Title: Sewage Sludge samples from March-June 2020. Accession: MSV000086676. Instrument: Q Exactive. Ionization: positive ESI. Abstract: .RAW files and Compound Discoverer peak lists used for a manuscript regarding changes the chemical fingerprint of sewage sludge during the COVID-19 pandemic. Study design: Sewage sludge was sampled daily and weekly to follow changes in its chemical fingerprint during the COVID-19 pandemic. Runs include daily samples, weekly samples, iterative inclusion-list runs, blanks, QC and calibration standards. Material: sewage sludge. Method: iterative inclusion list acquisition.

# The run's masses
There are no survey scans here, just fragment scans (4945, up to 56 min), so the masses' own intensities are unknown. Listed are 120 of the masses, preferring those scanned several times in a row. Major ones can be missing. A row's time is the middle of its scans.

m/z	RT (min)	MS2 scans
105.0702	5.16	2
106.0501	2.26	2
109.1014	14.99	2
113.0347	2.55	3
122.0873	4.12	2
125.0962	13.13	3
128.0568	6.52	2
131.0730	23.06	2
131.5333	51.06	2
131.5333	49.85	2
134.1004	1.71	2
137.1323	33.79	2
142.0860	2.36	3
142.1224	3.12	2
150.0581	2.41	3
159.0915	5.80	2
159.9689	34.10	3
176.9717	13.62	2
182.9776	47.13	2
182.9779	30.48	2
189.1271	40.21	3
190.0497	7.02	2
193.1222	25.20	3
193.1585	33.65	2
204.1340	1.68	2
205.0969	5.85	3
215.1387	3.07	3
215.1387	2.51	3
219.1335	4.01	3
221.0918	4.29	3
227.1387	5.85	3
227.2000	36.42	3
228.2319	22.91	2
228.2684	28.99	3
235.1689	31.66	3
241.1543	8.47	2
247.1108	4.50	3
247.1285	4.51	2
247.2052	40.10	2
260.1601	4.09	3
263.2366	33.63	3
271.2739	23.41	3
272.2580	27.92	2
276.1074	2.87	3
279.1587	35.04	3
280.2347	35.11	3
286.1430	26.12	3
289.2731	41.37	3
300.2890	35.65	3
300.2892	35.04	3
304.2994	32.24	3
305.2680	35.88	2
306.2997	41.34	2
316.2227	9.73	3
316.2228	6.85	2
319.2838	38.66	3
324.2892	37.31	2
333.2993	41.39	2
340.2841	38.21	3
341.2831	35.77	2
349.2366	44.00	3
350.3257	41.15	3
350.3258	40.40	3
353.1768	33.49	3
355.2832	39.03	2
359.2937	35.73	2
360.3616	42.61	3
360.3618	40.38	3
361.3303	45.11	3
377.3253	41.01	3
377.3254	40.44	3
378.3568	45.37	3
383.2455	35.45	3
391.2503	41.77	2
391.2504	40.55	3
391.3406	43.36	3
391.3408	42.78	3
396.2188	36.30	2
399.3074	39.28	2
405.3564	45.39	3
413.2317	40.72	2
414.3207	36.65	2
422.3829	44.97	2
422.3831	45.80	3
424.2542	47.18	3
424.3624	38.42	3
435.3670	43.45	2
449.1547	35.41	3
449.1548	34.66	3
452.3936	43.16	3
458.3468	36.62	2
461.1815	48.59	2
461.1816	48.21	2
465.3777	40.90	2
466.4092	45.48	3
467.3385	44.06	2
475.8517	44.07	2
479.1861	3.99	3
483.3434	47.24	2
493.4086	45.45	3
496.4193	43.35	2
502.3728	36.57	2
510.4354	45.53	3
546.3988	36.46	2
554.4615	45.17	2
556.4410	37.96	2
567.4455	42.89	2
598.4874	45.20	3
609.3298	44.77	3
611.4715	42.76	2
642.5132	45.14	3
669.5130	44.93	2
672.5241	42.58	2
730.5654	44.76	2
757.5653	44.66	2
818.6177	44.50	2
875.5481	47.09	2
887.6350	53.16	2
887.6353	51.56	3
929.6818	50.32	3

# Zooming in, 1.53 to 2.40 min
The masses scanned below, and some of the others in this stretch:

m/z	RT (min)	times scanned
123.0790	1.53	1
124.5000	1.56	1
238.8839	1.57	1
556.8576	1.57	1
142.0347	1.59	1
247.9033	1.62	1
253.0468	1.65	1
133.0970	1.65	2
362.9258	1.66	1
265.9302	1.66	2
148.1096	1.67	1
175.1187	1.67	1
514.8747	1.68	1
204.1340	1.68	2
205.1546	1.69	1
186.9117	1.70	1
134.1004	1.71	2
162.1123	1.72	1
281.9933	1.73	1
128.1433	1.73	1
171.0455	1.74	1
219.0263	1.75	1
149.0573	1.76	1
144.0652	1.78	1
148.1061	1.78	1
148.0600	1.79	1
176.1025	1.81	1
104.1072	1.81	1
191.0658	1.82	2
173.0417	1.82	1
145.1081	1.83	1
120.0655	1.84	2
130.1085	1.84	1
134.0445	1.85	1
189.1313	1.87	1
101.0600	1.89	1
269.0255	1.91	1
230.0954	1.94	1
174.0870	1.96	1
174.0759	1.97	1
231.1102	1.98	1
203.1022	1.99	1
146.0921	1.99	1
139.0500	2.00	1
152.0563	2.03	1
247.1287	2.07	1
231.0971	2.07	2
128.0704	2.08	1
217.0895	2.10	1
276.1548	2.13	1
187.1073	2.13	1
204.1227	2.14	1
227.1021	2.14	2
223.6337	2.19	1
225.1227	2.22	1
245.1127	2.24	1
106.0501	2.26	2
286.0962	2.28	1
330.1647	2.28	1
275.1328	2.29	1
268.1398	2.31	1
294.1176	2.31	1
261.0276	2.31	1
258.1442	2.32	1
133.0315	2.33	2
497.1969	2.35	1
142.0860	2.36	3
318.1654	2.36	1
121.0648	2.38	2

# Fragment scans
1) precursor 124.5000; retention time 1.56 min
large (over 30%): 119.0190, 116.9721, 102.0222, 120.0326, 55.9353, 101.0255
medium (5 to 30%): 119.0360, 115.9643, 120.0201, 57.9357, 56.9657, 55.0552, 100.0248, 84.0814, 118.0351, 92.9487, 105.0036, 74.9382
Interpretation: No confident match or formula.

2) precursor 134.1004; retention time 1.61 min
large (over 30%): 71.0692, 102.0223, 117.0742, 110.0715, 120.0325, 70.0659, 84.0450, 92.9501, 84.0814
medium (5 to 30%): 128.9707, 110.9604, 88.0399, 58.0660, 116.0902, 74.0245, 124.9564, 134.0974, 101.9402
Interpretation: Composition C5H13N2O2+; not identified further. The selected precursor is its M+1 isotope peak.

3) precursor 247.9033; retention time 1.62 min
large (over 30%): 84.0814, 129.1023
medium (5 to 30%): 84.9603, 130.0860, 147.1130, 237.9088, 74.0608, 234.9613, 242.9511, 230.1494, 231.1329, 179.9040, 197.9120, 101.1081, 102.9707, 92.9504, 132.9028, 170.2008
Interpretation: No annotation.

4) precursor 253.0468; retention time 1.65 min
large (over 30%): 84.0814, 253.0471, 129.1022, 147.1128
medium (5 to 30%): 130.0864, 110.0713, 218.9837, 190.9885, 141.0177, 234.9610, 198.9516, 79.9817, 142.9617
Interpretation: By mass alone: 110.0713 C5H8N3+.

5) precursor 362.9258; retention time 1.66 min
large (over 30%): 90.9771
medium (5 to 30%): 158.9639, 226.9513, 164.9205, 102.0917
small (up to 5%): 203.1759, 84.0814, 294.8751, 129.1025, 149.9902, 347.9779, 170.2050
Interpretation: Reads as salt cluster ion.

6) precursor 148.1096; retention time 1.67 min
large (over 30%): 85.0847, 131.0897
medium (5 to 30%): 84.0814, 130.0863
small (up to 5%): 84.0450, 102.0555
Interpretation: By mass alone: 84.0814 C5H10N+. Often a marker: 84.0814 (lysine or pipecolate immonium); isomers are possible.

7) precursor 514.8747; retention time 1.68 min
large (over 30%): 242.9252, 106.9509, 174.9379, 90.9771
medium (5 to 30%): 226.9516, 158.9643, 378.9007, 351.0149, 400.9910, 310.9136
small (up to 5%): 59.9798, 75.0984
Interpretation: Reads as inorganic or metal-containing ion.

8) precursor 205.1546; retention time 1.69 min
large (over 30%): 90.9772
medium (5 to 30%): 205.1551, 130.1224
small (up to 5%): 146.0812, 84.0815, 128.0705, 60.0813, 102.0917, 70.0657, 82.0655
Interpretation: Ion formula probably C9H21N2O3+. This spectrum alone may not be enough to confirm it. Some main peaks are unassigned, so the spectrum may be mixed.

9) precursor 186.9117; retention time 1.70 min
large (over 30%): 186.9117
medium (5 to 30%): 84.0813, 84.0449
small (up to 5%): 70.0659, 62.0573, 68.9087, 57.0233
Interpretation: Unknown.

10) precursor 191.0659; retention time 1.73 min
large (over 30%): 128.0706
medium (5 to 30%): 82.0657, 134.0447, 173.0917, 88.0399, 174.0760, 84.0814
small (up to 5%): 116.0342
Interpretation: C6H11N2O5+; most likely C6H10N2O5 as [M+H]+. No structure assigned.

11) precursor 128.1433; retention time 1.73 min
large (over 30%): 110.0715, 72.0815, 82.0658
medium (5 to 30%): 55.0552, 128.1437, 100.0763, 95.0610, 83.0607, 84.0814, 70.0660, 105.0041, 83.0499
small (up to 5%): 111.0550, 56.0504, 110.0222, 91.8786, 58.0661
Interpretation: C8H18N+; most likely C8H17N as [M+H]+. No structure assigned.

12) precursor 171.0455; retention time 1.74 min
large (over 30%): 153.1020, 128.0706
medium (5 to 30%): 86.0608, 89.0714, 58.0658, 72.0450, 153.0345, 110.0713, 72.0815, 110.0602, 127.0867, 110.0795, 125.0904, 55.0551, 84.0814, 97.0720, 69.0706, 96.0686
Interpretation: Ion formula probably C5H9NNaO4+. The selected precursor is its M+1 isotope peak.

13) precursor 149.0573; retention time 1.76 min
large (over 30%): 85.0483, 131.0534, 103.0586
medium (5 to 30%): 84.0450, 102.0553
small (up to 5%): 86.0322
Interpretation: By mass alone: 102.0553 C4H8NO2+, 84.0450 C4H6NO+. Often a marker: 84.0450 (glutamate or glutamine fragment); isomers are possible.

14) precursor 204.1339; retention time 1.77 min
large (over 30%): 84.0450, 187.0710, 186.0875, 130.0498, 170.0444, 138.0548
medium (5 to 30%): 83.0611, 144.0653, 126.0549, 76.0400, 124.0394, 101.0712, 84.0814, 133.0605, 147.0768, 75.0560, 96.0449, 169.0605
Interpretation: C8H18N3O3+; most likely C8H17N3O3 as [M+H]+. No structure assigned. Class: Carboxylic acids and derivatives.
Fragment ions:
- 75.0560: C2H7N2O+
- 76.0400: C2H6NO2+
- 83.0611: C4H7N2+
- 84.0450: C4H6NO+
- 84.0814: C5H10N+
- 96.0449: C5H6NO+
- 101.0712: C4H9N2O+
- 126.0549: C6H8NO2+
- 130.0498: C5H8NO3+
- 133.0605: C4H9N2O3+
- 144.0653: C6H10NO3+
- 147.0768: C5H11N2O3+

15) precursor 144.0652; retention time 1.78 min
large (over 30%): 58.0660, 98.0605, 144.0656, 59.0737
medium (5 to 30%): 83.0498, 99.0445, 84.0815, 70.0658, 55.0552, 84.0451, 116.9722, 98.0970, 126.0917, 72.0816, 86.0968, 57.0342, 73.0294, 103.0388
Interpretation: Ion formula probably C6H10NO3+.
Fragment ions:
- 55.0552: C4H7+
- 57.0342: C3H5O+
- 58.0660: C3H8N+
- 70.0658: C4H8N+
- 72.0816: C4H10N+
- 73.0294: C3H5O2+
- 83.0498: C5H7O+
- 84.0451: C4H6NO+
- 98.0605: C5H8NO+
- 99.0445: C5H7O2+
- 103.0388: C4H7O3+
- 144.0656: C6H10NO3+ (precursor)

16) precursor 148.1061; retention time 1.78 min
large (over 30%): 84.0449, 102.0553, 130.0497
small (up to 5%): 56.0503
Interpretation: Not annotated.

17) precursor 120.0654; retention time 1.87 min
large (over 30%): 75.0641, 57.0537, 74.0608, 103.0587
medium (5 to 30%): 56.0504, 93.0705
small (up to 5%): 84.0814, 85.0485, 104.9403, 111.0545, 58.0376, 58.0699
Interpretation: C4H10NO3+; most likely C4H9NO3 as [M+H]+. No structure assigned. Some main peaks are unassigned, so the spectrum may be mixed.

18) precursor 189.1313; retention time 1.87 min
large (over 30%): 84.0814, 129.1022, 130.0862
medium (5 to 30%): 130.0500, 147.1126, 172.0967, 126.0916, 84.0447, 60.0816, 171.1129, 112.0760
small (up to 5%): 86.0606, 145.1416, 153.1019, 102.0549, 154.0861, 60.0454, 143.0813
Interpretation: Unassigned.

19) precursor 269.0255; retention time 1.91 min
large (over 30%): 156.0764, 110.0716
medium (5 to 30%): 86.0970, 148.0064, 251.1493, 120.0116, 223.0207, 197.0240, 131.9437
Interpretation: Not annotated.

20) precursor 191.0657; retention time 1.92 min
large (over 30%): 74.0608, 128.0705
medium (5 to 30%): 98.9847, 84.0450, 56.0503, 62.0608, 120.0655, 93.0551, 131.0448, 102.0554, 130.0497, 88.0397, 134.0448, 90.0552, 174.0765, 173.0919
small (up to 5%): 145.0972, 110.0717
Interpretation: C6H11N2O5+; most likely C6H10N2O5 as [M+H]+. No structure assigned. This scan alone may not settle the call.
Fragment ions:
- 56.0503: C3H6N+
- 62.0608: C2H8NO+
- 74.0608: C3H8NO+
- 84.0450: C4H6NO+
- 88.0397: C3H6NO2+
- 90.0552: C3H8NO2+
- 93.0551: C3H9O3+
- 102.0554: C4H8NO2+
- 120.0655: C4H10NO3+
- 130.0497: C5H8NO3+
- 131.0448: C4H7N2O3+
- 134.0448: C4H8NO4+

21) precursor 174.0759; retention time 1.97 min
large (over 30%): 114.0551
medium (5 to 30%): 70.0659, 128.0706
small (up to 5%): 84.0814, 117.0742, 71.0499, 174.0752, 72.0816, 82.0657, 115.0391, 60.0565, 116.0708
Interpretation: C7H12NO4+; most likely C7H11NO4 as [M+H]+. No structure assigned.
Fragment ions:
- 70.0659: C4H8N+
- 71.0499: C4H7O+
- 84.0814: C5H10N+
- 114.0551: C5H8NO2+
- 128.0706: C6H10NO2+
- 174.0752: C7H12NO4+ (precursor)

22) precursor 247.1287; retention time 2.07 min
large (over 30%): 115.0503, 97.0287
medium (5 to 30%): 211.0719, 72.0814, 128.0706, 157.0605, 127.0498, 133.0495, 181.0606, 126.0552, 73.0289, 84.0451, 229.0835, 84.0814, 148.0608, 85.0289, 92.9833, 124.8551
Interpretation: Ion formula probably C10H19N2O5+.
Fragment ions:
- 72.0814: C4H10N+
- 73.0289: C3H5O2+
- 84.0451: C4H6NO+
- 84.0814: C5H10N+
- 85.0289: C4H5O2+
- 97.0287: C5H5O2+
- 115.0503: C4H7N2O2+
- 126.0552: C6H8NO2+
- 127.0498: C5H7N2O2+
- 128.0706: C6H10NO2+
- 133.0495: C5H9O4+
- 148.0608: C5H10NO4+
- 157.0605: C6H9N2O3+
- 181.0606: C8H9N2O3+

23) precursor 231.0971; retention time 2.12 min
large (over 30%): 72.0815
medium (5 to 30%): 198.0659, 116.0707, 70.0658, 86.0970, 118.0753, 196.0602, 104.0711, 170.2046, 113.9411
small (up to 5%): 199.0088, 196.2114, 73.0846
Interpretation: Ion formula probably C9H15N2O5+.
Fragment ions:
- 70.0658: C4H8N+
- 72.0815: C4H10N+
- 86.0970: C5H12N+
- 104.0711: C4H10NO2+
- 116.0707: C5H10NO2+
- 196.0602: C9H10NO4+

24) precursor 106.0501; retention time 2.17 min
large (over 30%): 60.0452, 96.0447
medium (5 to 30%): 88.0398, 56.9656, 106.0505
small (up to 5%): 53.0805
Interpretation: C3H8NO3+; most likely C3H7NO3 as [M+H]+. No structure assigned.
Fragment ions:
- 60.0452: C2H6NO+
- 88.0398: C3H6NO2+
- 106.0505: C3H8NO3+ (precursor)
Structure candidates for C3H7NO3 [M+H]+, most likely first:
- SERINE, NC(CO)C(=O)O (36%)
- other (64%)

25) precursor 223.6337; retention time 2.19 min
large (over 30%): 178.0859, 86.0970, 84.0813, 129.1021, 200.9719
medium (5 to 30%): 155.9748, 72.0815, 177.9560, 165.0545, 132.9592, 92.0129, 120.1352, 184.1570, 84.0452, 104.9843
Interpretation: Unknown.

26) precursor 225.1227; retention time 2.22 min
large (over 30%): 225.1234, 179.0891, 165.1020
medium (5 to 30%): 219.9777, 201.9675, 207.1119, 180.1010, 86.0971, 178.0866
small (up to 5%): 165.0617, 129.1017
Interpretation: Losses from the precursor: H2O to 207.1119, CH3NO to 180.1010, C2H4O2 to 165.1020. By mass alone: 86.0971 C5H12N+. Often a marker: 86.0971 (leucine or isoleucine immonium); isomers are possible.

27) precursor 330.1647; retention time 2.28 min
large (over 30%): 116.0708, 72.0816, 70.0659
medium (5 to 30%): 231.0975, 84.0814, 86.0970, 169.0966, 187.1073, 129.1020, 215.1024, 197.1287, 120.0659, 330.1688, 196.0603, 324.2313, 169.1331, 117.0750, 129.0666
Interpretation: [M+H]+ of C14H23N3O6; a weak lead is Val-Asp-Pro, CC(C)C(N)C(=O)NC(CC(=O)O)C(=O)N1CCCC1C(=O)O or something close to it.
Fragment ions:
- 70.0659: C4H8N+
- 72.0816: C4H10N+
- 84.0814: C5H10N+
- 86.0970: C5H12N+
- 116.0708: C5H10NO2+
- 120.0659: C4H10NO3+
- 129.0666: C5H9N2O2+
- 129.1020: C6H13N2O+
- 169.0966: C8H13N2O2+
- 169.1331: C9H17N2O+
- 187.1073: C8H15N2O3+
- 196.0603: C9H10NO4+
- 197.1287: C10H17N2O2+
- 215.1024: C9H15N2O4+
- 231.0975: C9H15N2O5+
- 330.1688: C14H24N3O6+ (precursor)
Structure candidates for C14H23N3O6 [M+H]+, most likely first:
- Val-Asp-Pro, CC(C)C(N)C(=O)NC(CC(=O)O)C(=O)N1CCCC1C(=O)O (45%)
- other (55%)

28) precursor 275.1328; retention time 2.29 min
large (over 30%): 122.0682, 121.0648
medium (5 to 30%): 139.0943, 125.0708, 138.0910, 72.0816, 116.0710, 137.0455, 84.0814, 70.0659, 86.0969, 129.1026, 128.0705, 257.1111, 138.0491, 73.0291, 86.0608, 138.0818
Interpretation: By mass alone: 116.0710 C5H10NO2+, 84.0814 C5H10N+.

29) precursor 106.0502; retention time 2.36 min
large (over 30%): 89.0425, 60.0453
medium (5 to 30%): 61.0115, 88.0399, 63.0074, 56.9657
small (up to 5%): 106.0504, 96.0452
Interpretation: Losses from the precursor: H2O to 88.0399, CH2O2 to 60.0453. By mass alone: 88.0399 C3H6NO2+.

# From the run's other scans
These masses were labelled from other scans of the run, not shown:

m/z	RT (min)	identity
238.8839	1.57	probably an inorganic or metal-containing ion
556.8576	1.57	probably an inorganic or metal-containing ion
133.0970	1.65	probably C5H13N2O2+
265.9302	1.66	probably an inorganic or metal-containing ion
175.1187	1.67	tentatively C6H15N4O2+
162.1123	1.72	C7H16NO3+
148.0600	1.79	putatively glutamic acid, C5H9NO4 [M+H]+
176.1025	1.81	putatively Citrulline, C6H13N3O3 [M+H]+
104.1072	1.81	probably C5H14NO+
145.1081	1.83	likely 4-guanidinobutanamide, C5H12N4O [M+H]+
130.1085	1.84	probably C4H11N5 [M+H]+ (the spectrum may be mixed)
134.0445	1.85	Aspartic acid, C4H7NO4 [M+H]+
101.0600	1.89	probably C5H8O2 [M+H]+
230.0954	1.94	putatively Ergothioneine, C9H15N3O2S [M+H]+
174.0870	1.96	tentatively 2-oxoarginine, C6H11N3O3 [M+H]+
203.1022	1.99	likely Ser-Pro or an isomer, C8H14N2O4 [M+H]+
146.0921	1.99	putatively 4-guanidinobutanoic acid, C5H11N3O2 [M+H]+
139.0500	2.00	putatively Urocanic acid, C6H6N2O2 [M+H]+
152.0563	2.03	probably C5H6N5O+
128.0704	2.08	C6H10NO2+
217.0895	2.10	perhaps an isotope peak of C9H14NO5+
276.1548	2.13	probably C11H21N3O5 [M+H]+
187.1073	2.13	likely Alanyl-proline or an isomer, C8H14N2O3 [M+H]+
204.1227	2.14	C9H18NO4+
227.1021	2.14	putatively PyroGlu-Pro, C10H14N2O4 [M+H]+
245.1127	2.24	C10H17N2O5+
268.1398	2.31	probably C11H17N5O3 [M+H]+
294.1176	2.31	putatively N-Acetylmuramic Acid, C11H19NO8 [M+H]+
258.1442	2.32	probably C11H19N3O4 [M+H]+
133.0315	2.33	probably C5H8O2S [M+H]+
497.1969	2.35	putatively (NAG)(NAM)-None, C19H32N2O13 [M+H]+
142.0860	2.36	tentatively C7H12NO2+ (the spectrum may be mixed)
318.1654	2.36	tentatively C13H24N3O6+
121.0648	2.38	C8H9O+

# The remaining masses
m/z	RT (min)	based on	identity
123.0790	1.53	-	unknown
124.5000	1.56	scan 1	unknown
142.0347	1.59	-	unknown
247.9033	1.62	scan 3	unknown
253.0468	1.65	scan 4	unknown
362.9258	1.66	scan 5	probably a salt cluster ion
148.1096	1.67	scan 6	unknown
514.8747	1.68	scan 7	probably an inorganic or metal-containing ion
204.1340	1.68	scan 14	probably C8H17N3O3 [M+H]+
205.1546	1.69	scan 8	tentatively C9H21N2O3+ (the spectrum may be mixed)
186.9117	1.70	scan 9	unknown
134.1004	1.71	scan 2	perhaps an isotope peak of C5H13N2O2+
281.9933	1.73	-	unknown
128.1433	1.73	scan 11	probably C8H17N [M+H]+
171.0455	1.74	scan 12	perhaps an isotope peak of C5H9NNaO4+
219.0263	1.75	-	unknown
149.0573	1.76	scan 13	unknown
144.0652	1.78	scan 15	tentatively C6H10NO3+
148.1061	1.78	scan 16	unknown
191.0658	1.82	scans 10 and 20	probably C6H10N2O5 [M+H]+
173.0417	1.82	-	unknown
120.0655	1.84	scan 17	probably C4H9NO3 [M+H]+ (the spectrum may be mixed)
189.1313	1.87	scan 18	unknown
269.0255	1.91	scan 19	unknown
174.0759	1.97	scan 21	probably C7H11NO4 [M+H]+
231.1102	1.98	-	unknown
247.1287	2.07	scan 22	tentatively C10H19N2O5+
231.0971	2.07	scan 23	tentatively C9H15N2O5+
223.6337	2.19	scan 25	unknown
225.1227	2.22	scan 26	unknown
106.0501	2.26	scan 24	probably C3H7NO3 [M+H]+
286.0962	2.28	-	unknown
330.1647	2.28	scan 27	tentatively Val-Asp-Pro or an isomer, C14H23N3O6 [M+H]+
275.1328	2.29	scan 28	unknown
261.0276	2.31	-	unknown